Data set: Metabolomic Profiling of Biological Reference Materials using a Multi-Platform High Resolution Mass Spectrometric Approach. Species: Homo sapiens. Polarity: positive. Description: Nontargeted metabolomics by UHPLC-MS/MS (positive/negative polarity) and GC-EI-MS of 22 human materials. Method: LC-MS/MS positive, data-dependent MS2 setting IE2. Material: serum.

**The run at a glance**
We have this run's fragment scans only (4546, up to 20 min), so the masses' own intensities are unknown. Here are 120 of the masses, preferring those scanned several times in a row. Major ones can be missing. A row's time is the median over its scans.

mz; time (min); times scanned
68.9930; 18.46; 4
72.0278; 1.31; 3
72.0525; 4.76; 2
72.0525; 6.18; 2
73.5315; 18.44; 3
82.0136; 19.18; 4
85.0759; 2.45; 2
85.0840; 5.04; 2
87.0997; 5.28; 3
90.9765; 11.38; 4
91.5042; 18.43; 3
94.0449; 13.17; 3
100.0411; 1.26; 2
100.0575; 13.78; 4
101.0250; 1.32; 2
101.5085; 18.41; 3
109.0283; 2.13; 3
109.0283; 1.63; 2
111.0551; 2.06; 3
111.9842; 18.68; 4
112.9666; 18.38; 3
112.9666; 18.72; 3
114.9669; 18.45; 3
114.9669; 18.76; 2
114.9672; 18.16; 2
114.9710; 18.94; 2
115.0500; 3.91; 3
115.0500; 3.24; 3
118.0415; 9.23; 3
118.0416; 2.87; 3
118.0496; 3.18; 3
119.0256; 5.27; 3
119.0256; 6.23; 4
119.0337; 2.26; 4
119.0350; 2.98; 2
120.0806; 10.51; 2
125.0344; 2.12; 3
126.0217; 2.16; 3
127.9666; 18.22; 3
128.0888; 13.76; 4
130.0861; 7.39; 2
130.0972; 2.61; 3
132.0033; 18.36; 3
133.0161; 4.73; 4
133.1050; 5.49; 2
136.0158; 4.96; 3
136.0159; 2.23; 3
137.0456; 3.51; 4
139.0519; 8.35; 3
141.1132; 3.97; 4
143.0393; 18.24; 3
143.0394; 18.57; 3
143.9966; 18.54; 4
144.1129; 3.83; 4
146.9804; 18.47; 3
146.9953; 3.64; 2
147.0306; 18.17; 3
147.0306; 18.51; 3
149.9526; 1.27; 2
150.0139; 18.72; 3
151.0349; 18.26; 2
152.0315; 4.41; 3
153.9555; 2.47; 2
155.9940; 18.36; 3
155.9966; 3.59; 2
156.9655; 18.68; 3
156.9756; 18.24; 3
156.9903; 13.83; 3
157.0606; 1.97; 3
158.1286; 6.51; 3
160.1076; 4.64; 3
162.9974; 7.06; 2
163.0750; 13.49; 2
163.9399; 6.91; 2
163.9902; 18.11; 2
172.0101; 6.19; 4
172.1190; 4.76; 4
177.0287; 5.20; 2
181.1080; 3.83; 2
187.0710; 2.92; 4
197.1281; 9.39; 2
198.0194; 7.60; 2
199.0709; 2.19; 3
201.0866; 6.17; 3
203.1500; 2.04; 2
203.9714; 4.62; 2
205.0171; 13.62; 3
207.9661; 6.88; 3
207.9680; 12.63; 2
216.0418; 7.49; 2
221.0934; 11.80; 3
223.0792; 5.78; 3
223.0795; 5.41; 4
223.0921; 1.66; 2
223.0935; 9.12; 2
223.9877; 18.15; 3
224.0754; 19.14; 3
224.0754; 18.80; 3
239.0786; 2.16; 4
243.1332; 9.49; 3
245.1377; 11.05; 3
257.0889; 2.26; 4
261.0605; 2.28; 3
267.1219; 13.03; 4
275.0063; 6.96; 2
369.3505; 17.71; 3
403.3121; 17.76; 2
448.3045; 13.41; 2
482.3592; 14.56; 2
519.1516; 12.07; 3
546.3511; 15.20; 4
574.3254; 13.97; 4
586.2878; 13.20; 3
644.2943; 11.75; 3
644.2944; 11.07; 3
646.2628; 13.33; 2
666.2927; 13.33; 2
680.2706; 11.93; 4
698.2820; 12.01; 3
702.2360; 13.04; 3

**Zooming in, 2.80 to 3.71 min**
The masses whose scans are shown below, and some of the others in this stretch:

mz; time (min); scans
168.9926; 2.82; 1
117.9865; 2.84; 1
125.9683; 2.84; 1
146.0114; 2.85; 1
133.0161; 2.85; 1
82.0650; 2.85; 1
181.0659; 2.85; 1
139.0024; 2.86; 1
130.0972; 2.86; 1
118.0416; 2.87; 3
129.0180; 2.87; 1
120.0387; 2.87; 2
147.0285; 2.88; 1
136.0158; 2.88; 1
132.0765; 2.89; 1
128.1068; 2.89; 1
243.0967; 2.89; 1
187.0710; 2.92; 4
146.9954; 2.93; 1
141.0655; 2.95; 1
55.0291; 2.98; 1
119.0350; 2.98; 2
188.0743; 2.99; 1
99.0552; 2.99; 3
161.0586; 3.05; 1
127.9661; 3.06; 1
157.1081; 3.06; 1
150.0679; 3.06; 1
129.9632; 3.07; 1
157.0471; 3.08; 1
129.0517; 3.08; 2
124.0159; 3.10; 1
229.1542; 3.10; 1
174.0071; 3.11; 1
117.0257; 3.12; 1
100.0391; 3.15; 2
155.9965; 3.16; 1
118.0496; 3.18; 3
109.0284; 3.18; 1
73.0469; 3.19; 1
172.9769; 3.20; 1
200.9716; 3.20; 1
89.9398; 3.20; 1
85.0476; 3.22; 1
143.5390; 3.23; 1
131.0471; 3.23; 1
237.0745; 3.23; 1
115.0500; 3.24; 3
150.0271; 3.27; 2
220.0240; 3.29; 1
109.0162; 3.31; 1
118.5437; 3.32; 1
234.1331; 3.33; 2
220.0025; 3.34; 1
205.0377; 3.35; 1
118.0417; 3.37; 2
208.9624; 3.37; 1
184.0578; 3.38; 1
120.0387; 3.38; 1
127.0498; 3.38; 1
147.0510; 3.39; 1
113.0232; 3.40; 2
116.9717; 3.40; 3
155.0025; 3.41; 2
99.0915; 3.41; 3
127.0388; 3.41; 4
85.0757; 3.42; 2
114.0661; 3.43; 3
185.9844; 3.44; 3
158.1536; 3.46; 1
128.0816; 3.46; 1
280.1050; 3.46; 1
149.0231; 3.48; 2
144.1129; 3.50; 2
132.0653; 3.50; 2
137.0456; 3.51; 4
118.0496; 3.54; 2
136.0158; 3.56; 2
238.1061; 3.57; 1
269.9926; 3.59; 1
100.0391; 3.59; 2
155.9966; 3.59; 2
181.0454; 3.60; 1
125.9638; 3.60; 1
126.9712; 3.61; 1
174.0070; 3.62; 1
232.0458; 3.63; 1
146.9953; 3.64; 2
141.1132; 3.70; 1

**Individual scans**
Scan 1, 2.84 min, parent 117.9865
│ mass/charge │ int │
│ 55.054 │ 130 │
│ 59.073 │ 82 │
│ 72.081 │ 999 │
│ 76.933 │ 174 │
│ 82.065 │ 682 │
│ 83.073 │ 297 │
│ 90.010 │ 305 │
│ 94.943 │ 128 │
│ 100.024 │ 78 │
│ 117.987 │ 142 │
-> No confident formula. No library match.

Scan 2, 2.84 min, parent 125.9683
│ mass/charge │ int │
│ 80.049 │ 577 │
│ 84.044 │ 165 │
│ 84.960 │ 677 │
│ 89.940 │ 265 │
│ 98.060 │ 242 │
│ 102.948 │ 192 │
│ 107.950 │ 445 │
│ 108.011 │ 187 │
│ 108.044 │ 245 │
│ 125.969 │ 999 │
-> No confident formula. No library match.

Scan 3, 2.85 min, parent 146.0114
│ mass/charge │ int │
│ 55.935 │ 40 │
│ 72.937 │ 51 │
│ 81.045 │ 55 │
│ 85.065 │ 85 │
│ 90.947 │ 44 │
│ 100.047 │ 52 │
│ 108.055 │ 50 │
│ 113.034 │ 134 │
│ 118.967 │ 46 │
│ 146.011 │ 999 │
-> Tentative composition C5H5KN3+. This ion alone may not settle the call.

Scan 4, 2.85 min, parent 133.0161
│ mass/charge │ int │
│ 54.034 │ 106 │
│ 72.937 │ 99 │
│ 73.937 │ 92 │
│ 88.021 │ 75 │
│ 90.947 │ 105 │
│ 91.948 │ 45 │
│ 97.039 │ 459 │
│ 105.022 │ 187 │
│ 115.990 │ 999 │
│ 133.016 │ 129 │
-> Likely formula C4H5ClN2O ([M+H]+, ion C4H6ClN2O+).
Peak assignments: 54.034 C3H4N+ loss of CH2ClNO; 97.039 C4H5N2O+ loss of HCl; 105.022 C3H6ClN2+ loss of CO; 115.990 C4H3ClNO+ loss of NH3; 133.016 C4H6ClN2O+ (precursor)

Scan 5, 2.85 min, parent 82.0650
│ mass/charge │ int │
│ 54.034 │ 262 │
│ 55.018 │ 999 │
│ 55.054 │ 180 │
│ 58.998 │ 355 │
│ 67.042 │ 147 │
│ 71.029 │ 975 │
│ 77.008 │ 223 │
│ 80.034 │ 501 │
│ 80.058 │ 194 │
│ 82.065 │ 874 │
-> Precursor loses HCN to 55.054, C2H4 to 54.034. By mass alone: 55.054 C4H7+, 54.034 C3H4N+. No confident formula. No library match.

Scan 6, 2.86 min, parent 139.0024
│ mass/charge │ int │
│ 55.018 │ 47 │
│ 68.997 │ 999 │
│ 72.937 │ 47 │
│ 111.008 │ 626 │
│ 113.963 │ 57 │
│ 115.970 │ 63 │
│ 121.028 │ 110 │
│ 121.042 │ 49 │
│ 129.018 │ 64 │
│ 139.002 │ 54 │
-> The ion is C6H3O4+. This ion alone may not settle the call.
Peak assignments: 55.018 C3H3O+ loss of C3O3; 68.997 C3HO2+ loss of C3H2O2; 111.008 C5H3O3+ loss of CO; 139.002 C6H3O4+ (precursor)

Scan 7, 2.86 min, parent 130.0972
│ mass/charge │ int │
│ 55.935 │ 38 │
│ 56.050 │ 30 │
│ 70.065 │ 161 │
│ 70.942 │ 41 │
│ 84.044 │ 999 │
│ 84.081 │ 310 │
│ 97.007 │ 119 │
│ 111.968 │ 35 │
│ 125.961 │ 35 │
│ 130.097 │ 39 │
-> The ion is C5H12N3O+.
Structure candidates for C5H11N3O [M+H]+, most likely first: 4-guanidinobutanal, N=C(N)NCCCC=O: 0.24; 2-hydroxypyrrolidine-1-carboximidamide, N=C(N)N1CCCC1O: 0.04; something else: 0.72
Peak assignments: 70.065 C4H8N+ loss of CH4N2O; 84.044 C4H6NO+ loss of CH6N2; 130.097 C5H12N3O+ (precursor)

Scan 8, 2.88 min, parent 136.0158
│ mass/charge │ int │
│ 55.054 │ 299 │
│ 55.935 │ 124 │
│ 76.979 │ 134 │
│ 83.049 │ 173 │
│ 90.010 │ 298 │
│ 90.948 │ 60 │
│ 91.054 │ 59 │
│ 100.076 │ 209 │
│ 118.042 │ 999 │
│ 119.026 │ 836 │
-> Precursor loses CH2O2 to 90.010. By mass alone: 55.054 C4H7+. No confident formula. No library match.

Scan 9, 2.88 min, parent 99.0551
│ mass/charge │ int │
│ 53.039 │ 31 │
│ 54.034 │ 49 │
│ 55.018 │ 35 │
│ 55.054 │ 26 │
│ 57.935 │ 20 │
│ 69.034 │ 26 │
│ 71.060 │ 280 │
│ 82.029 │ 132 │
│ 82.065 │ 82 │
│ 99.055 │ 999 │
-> The ion is C4H7N2O+.
Peak assignments: 54.034 C3H4N+ loss of CH3NO; 55.018 C3H3O+ loss of CH4N2; 71.060 C3H7N2+ loss of CO; 82.029 C4H4NO+ loss of NH3; 99.055 C4H7N2O+ (precursor)

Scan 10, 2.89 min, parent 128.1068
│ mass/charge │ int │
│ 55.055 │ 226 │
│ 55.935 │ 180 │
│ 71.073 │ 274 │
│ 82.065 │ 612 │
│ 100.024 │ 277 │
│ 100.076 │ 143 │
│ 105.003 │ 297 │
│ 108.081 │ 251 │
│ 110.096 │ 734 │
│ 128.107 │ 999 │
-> The ion is C7H14NO+.
Structure candidates for C7H13NO [M+H]+, most likely first: 3-imino-5-methylhexan-2-one, CC(=O)C(=N)CC(C)C: 0.11; 1-(pyrrolidin-1-yl)propan-2-one, CC(=O)CN1CCCC1: 0.03; something else: 0.86
Peak assignments: 55.055 C4H7+ loss of C3H7NO; 82.065 C5H8N+ loss of C2H6O; 100.076 C5H10NO+ loss of C2H4; 110.096 C7H12N+ loss of H2O; 128.107 C7H14NO+ (precursor)

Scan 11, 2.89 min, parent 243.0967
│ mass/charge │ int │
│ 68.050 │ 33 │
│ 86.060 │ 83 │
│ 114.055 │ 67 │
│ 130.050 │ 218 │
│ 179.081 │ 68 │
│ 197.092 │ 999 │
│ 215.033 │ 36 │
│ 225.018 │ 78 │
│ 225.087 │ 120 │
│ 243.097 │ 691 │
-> Likely formula C10H14N2O5 ([M+H]+, ion C10H15N2O5+). Likely class: Carboxylic acids and derivatives.
Peak assignments: 86.060 C4H8NO+; 114.055 C5H8NO2+; 130.050 C5H8NO3+; 179.081 C9H11N2O2+ loss of CH2O2 + H2O; 197.092 C9H13N2O3+ loss of CH2O2; 225.087 C10H13N2O4+ loss of H2O; 243.097 C10H15N2O5+ (precursor)

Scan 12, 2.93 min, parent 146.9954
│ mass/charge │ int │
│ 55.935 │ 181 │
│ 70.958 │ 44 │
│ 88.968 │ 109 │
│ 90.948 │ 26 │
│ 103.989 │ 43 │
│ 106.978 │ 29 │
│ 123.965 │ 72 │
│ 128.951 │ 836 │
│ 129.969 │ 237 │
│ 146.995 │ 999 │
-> The ion is C4H4ClN2O2+.

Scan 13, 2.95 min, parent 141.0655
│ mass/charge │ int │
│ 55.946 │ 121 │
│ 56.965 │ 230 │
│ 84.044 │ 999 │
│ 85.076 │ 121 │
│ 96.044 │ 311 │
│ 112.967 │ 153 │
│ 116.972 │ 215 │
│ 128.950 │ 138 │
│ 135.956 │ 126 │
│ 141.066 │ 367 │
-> The ion is C6H9N2O2+.
Peak assignments: 84.044 C4H6NO+ loss of C2H3NO; 85.076 C4H9N2+ loss of C2O2; 96.044 C5H6NO+ loss of CH3NO; 141.066 C6H9N2O2+ (precursor)

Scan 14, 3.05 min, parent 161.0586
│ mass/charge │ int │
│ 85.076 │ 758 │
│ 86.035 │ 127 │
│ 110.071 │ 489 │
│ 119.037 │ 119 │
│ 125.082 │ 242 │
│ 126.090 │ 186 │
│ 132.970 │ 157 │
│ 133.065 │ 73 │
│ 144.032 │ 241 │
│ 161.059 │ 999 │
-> Likely formula C5H9ClN4 ([M+H]+, ion C5H10ClN4+).
Peak assignments: 85.076 C4H9N2+ loss of CHClN2; 110.071 C5H8N3+ loss of H2ClN; 119.037 C4H8ClN2+ loss of CH2N2; 125.082 C5H9N4+ loss of HCl; 144.032 C5H7ClN3+ loss of NH3; 161.059 C5H10ClN4+ (precursor)

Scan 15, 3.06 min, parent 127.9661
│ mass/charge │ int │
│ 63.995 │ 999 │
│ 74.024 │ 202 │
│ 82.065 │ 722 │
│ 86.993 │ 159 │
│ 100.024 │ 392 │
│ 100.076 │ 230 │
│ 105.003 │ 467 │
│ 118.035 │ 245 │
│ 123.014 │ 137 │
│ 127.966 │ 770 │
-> Likely formula C2H3Cl2NO ([M+H]+, ion C2H4Cl2NO+).

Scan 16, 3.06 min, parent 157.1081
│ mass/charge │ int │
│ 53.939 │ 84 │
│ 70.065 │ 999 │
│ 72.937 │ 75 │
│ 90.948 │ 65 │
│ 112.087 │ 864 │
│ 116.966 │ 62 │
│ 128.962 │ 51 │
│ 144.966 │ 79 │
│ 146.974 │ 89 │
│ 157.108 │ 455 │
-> The ion is C6H13N4O+. Likely class: Carboxylic acids and derivatives.
Peak assignments: 70.065 C4H8N+ loss of C2H5N3O; 112.087 C5H10N3+ loss of CH3NO; 157.108 C6H13N4O+ (precursor)

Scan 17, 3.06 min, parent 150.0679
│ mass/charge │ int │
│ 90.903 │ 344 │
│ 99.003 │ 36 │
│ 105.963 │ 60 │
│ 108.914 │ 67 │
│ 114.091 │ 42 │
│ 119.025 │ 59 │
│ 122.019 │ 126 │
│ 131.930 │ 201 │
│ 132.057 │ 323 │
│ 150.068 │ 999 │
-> Precursor loses H2O to 132.057, CH5N to 119.025, HCl to 114.091. By mass alone: 114.091 C6H12NO+. No confident formula. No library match.

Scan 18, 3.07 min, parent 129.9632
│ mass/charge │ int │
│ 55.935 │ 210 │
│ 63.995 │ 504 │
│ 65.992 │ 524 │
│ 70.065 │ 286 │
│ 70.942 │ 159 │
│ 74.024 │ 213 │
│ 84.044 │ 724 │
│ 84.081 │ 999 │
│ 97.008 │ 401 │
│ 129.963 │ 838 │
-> Tentative composition C2H4Cl2NO+. The selected precursor is its M+2 isotope peak.

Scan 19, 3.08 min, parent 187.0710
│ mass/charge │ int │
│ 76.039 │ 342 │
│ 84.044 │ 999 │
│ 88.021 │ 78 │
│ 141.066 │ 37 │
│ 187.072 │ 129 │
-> The ion is C7H11N2O4+. Likely class: Carboxylic acids and derivatives.
Structure candidates, most likely first: NC(CCC(=O)O)C(=O)NCC(=O)O as [M+H-H2O]+: 0.28; Pyroglutamylglycine, O=C(O)CNC(=O)C1CCC(O)=N1 as [M+H]+: 0.19; something else: 0.53
Peak assignments: 76.039 C2H6NO2+; 84.044 C4H6NO+; 187.072 C7H11N2O4+ (precursor)

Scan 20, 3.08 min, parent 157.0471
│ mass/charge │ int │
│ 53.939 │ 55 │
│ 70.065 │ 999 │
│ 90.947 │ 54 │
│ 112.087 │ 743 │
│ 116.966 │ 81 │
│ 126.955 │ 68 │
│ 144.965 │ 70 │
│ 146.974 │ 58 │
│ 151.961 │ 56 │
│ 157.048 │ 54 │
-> No confident formula. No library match.

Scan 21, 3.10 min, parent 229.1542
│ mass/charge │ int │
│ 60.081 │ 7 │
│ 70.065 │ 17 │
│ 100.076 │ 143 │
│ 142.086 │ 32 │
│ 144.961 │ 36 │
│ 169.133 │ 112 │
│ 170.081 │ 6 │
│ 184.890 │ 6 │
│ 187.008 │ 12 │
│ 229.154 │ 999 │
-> The ion is C11H21N2O3+.
Structure candidates, most likely first: Tmap, CC(C(=O)N1CCCC1C(=O)[O-])[N+](C)(C)C as [M]+: 0.09; C[N+](C)(C)CC(=O)N1CCCC1CC(=O)O as [M]+ (in silico): 0.06; something else: 0.85
Peak assignments: 60.081 C3H10N+; 70.065 C4H8N+; 100.076 C5H10NO+; 142.086 C7H12NO2+ loss of C4H9NO; 169.133 C9H17N2O+ loss of C2H4O2; 170.081 C8H12NO3+ loss of C3H9N; 229.154 C11H21N2O3+ (precursor)

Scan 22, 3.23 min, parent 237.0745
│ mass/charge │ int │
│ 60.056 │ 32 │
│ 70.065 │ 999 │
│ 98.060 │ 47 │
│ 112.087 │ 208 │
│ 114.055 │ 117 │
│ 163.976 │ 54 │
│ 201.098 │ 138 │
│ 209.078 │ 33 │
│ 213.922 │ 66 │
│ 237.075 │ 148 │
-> Precursor loses HCl to 201.098. By mass alone: 114.055 C5H8NO2+, 112.087 C5H10N3+, 70.065 C4H8N+. Tentative formulas, best first: C7H14ClN4O3+, score 0.08. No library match.

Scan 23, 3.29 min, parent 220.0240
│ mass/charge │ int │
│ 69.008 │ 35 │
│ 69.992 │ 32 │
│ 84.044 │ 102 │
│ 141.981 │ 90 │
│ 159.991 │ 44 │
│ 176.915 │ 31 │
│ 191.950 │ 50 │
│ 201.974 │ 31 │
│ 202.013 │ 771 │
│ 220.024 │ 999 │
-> Precursor loses H2O to 202.013. Tentative formulas, best first: C10H6NO5+, score 0.80. The first would be C10H5NO5 as [M+H]+. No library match.

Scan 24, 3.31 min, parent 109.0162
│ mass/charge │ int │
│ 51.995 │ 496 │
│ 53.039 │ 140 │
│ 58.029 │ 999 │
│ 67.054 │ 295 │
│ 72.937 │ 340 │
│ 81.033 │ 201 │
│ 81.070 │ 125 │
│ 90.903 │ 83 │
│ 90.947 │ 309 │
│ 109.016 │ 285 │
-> By mass alone: 58.029 C2H4NO+. No confident formula. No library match.

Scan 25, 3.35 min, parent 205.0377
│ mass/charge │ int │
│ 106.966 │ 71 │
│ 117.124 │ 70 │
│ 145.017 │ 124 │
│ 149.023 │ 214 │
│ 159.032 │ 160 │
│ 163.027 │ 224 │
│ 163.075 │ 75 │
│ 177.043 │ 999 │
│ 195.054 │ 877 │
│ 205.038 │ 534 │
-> Precursor loses CO to 177.043, C2H2O to 163.027, CH2O2 to 159.032, C2H4O2 to 145.017. No confident formula. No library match.

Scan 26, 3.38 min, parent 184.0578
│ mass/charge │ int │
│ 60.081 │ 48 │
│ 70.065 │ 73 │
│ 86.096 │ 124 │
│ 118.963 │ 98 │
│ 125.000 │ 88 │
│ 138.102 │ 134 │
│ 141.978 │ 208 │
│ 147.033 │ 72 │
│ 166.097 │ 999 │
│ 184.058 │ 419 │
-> Tentative composition C6H11NNaO4+. This scan alone may not settle the call. Much of the strong signal is not assigned to this ion.

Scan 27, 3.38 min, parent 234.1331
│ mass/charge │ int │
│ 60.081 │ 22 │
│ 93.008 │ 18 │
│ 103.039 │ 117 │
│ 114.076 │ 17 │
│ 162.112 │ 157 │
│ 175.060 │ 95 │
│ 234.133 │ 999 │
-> Likely formula C10H19NO5 ([M+H]+, ion C10H20NO5+).
Structure candidates for C10H19NO5 [M+H]+, most likely first: CC(O)C(=O)OC(CC(=O)[O-])C[N+](C)(C)C (in silico): 0.16; Hydroxypropionylcarnitine, C[N+](C)(C)CC(CC(=O)[O-])OC(=O)CCO: 0.06; something else: 0.78
Peak assignments: 60.081 C3H10N+; 103.039 C4H7O3+; 162.112 C7H16NO3+ loss of C3H4O2; 175.060 C7H11O5+ loss of C3H9N; 234.133 C10H20NO5+ (precursor)

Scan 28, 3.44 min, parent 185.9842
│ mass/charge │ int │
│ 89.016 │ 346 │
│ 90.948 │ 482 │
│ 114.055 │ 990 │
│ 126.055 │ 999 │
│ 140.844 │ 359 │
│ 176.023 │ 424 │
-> Likely iron adduct ion: FeC5H8NO3+. This scan alone may not settle the call.

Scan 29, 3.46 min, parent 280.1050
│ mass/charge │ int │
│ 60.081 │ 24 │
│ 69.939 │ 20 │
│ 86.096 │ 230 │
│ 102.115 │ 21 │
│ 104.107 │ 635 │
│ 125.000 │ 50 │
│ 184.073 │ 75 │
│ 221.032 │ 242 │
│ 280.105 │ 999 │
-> Precursor loses C3H9N to 221.032. By mass alone: 104.107 C5H14NO+, 86.096 C5H12N+. Tentative formulas, best first: C14H15N3NaO2+, score 0.09. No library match.

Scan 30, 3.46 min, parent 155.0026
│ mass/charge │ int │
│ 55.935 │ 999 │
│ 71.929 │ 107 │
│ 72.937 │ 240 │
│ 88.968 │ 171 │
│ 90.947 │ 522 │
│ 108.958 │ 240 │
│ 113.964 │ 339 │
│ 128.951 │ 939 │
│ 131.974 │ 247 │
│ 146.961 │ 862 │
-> Likely inorganic or metal-containing ion.

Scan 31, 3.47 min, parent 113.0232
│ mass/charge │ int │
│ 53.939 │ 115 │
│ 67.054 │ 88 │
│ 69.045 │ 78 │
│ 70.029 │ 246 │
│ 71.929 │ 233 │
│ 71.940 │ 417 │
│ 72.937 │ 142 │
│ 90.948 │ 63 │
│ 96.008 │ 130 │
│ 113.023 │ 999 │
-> Likely formula C5H4O3 ([M+H]+, ion C5H5O3+).

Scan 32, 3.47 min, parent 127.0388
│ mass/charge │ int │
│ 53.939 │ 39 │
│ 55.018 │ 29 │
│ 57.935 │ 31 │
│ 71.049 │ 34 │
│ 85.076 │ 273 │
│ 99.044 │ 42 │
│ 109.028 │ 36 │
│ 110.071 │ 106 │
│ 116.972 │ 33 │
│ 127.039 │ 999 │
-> The ion is C6H7O3+.

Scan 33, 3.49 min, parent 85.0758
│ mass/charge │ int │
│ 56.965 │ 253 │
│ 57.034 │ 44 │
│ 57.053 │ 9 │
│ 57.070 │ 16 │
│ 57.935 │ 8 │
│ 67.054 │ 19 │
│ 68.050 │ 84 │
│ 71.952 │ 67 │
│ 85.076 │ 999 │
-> Tentative composition C4H9N2+.

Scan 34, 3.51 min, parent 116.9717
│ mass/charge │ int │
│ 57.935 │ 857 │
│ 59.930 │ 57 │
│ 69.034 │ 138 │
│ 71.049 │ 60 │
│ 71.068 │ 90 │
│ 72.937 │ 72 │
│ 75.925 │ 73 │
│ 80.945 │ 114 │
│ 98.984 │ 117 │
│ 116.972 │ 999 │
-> Likely inorganic or metal-containing ion.

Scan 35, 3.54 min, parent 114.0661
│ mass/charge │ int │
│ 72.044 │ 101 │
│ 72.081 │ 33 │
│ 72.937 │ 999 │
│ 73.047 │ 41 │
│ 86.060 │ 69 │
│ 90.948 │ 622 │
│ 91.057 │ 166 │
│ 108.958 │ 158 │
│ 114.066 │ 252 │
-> The ion is C4H8N3O+. This scan alone may not settle the call. Much of the strong signal is not assigned to this ion.

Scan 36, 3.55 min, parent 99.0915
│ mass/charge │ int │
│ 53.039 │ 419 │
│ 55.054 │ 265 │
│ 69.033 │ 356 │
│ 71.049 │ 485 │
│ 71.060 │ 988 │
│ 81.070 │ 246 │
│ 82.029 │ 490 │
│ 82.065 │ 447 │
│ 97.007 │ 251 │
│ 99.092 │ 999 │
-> Likely formula C5H10N2 ([M+H]+, ion C5H11N2+).

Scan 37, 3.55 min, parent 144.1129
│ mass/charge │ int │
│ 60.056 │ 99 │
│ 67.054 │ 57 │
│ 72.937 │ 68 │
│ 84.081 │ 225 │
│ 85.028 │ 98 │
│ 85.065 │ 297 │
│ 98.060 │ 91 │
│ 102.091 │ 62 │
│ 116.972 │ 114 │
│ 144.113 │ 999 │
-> Likely formula C6H13N3O ([M+H]+, ion C6H14N3O+).
Peak assignments: 67.054 C5H7+ loss of CH7N3O; 84.081 C5H10N+ loss of CH4N2O; 85.065 C5H9O+ loss of CH5N3; 98.060 C5H8NO+ loss of CH6N2; 102.091 C5H12NO+ loss of CH2N2; 144.113 C6H14N3O+ (precursor)

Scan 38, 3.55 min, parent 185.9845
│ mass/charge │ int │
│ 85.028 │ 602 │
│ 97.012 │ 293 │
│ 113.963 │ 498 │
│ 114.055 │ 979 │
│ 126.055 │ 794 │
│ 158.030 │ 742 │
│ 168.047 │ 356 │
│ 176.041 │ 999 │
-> Likely iron adduct ion: FeC5H8NO3+. This scan alone may not settle the call.

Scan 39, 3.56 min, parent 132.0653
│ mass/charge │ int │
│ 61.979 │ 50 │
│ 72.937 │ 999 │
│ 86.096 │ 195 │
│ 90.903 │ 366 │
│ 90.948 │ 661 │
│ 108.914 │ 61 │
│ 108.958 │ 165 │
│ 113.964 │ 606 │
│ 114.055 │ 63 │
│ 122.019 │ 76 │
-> Tentative composition C5H10NO3+. Much of the strong signal is not assigned to this ion.

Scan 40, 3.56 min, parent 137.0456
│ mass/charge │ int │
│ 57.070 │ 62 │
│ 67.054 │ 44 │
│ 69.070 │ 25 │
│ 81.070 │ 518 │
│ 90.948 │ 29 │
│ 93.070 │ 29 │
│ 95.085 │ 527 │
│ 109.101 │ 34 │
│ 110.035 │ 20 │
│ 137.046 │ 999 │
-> Likely formula C5H4N4O ([M+H]+, ion C5H5N4O+).

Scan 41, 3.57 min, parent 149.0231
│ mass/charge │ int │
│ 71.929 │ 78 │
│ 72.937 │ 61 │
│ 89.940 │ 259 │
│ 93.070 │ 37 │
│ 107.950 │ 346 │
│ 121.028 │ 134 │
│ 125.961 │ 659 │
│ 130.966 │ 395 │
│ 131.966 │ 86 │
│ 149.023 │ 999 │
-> Likely inorganic or metal-containing ion.

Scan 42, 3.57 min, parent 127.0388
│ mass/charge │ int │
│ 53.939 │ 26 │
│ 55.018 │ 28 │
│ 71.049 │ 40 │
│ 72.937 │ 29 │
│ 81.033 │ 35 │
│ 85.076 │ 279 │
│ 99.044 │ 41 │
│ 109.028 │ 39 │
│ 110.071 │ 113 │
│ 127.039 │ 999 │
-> The ion is C6H7O3+.

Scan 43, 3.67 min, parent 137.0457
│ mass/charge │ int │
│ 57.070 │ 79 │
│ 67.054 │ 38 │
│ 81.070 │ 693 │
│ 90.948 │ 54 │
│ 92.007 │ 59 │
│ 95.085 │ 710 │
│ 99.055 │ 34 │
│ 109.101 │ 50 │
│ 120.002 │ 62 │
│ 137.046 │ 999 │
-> Likely formula C5H4N4O ([M+H]+, ion C5H5N4O+). Much of the strong signal is not assigned to this ion.

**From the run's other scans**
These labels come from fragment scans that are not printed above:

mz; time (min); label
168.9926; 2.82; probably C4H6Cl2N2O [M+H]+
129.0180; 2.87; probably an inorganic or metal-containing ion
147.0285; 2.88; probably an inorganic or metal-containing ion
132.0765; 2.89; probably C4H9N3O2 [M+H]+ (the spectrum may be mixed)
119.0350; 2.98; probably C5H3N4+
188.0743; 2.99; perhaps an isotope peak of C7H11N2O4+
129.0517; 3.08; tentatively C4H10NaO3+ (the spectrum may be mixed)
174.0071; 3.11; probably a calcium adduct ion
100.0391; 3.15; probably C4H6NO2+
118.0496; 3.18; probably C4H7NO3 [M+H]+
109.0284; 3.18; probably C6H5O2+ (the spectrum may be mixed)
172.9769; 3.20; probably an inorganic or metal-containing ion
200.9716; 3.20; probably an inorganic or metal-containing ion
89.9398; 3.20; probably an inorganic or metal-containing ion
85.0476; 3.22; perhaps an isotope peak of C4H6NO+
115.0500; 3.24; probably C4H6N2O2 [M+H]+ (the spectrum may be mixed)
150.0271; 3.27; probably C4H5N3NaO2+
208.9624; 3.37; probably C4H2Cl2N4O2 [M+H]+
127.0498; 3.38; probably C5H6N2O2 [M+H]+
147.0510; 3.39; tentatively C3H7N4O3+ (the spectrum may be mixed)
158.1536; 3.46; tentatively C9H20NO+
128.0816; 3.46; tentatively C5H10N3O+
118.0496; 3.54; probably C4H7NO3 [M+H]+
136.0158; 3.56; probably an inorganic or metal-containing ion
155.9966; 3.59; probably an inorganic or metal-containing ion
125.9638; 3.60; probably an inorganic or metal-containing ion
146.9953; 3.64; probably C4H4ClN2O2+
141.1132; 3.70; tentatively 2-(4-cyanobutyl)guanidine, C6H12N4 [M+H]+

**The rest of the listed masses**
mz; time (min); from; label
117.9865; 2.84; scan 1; no label
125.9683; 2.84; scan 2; no label
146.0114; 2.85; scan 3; tentatively C5H5KN3+
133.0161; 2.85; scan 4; probably C4H5ClN2O [M+H]+
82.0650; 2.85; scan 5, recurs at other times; no label (perhaps background, or a peak's tail)
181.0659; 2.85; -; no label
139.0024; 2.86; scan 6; probably C6H3O4+
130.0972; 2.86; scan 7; C5H12N3O+
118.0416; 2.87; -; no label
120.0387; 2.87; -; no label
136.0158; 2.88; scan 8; no label
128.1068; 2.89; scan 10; C7H14NO+
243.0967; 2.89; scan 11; probably C10H14N2O5 [M+H]+
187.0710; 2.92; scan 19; C7H11N2O4+
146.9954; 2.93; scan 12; probably C4H4ClN2O2+
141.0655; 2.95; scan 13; C6H9N2O2+
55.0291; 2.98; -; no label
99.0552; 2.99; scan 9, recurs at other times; C4H7N2O+ (perhaps background, or a peak's tail)
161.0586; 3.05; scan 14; probably C5H9ClN4 [M+H]+
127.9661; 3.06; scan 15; probably C2H3Cl2NO [M+H]+
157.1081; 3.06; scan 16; C6H13N4O+
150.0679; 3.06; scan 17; no label
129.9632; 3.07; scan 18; perhaps an isotope peak of C2H4Cl2NO+
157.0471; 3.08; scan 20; no label
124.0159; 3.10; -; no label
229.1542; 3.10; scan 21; C11H21N2O3+
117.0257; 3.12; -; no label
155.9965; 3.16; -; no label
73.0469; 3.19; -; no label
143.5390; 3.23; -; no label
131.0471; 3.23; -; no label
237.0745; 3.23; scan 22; no label
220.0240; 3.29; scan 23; no label
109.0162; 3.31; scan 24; no label
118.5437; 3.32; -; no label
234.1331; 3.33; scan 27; probably C10H19NO5 [M+H]+
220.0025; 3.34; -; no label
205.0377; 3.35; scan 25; no label
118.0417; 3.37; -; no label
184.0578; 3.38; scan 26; tentatively C6H11NNaO4+ (the spectrum may be mixed)
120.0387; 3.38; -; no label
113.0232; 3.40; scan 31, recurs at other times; probably C5H4O3 [M+H]+ (perhaps background, or a peak's tail)
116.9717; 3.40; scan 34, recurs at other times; probably an inorganic or metal-containing ion (perhaps background, or a peak's tail)
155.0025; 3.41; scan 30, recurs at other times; probably an inorganic or metal-containing ion (perhaps background, or a peak's tail)
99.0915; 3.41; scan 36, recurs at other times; probably C5H10N2 [M+H]+ (perhaps background, or a peak's tail)
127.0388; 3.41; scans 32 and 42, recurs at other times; probably C6H7O3+ (perhaps background, or a peak's tail)
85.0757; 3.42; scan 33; tentatively C4H9N2+
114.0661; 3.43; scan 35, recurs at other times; probably C4H8N3O+ (the spectrum may be mixed) (perhaps background, or a peak's tail)
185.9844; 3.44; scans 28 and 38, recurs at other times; probably an iron adduct ion (perhaps background, or a peak's tail)
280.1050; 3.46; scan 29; no label
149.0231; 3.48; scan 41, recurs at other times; probably an inorganic or metal-containing ion (perhaps background, or a peak's tail)
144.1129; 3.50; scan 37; probably C6H13N3O [M+H]+
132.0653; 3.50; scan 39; tentatively C5H10NO3+ (the spectrum may be mixed)
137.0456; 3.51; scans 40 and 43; probably C5H4N4O [M+H]+
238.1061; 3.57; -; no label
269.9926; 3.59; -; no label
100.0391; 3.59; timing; probably [M+H-H2O]+ of the molecule that gives 118.0496 (C4H7NO3)
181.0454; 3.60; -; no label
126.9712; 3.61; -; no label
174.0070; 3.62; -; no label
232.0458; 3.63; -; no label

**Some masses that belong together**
- At 3.54 min, 2 masses probably come from one molecule, C4H7NO3: 118.0496 [M+H]+ and 100.0391 [M+H-H2O]+.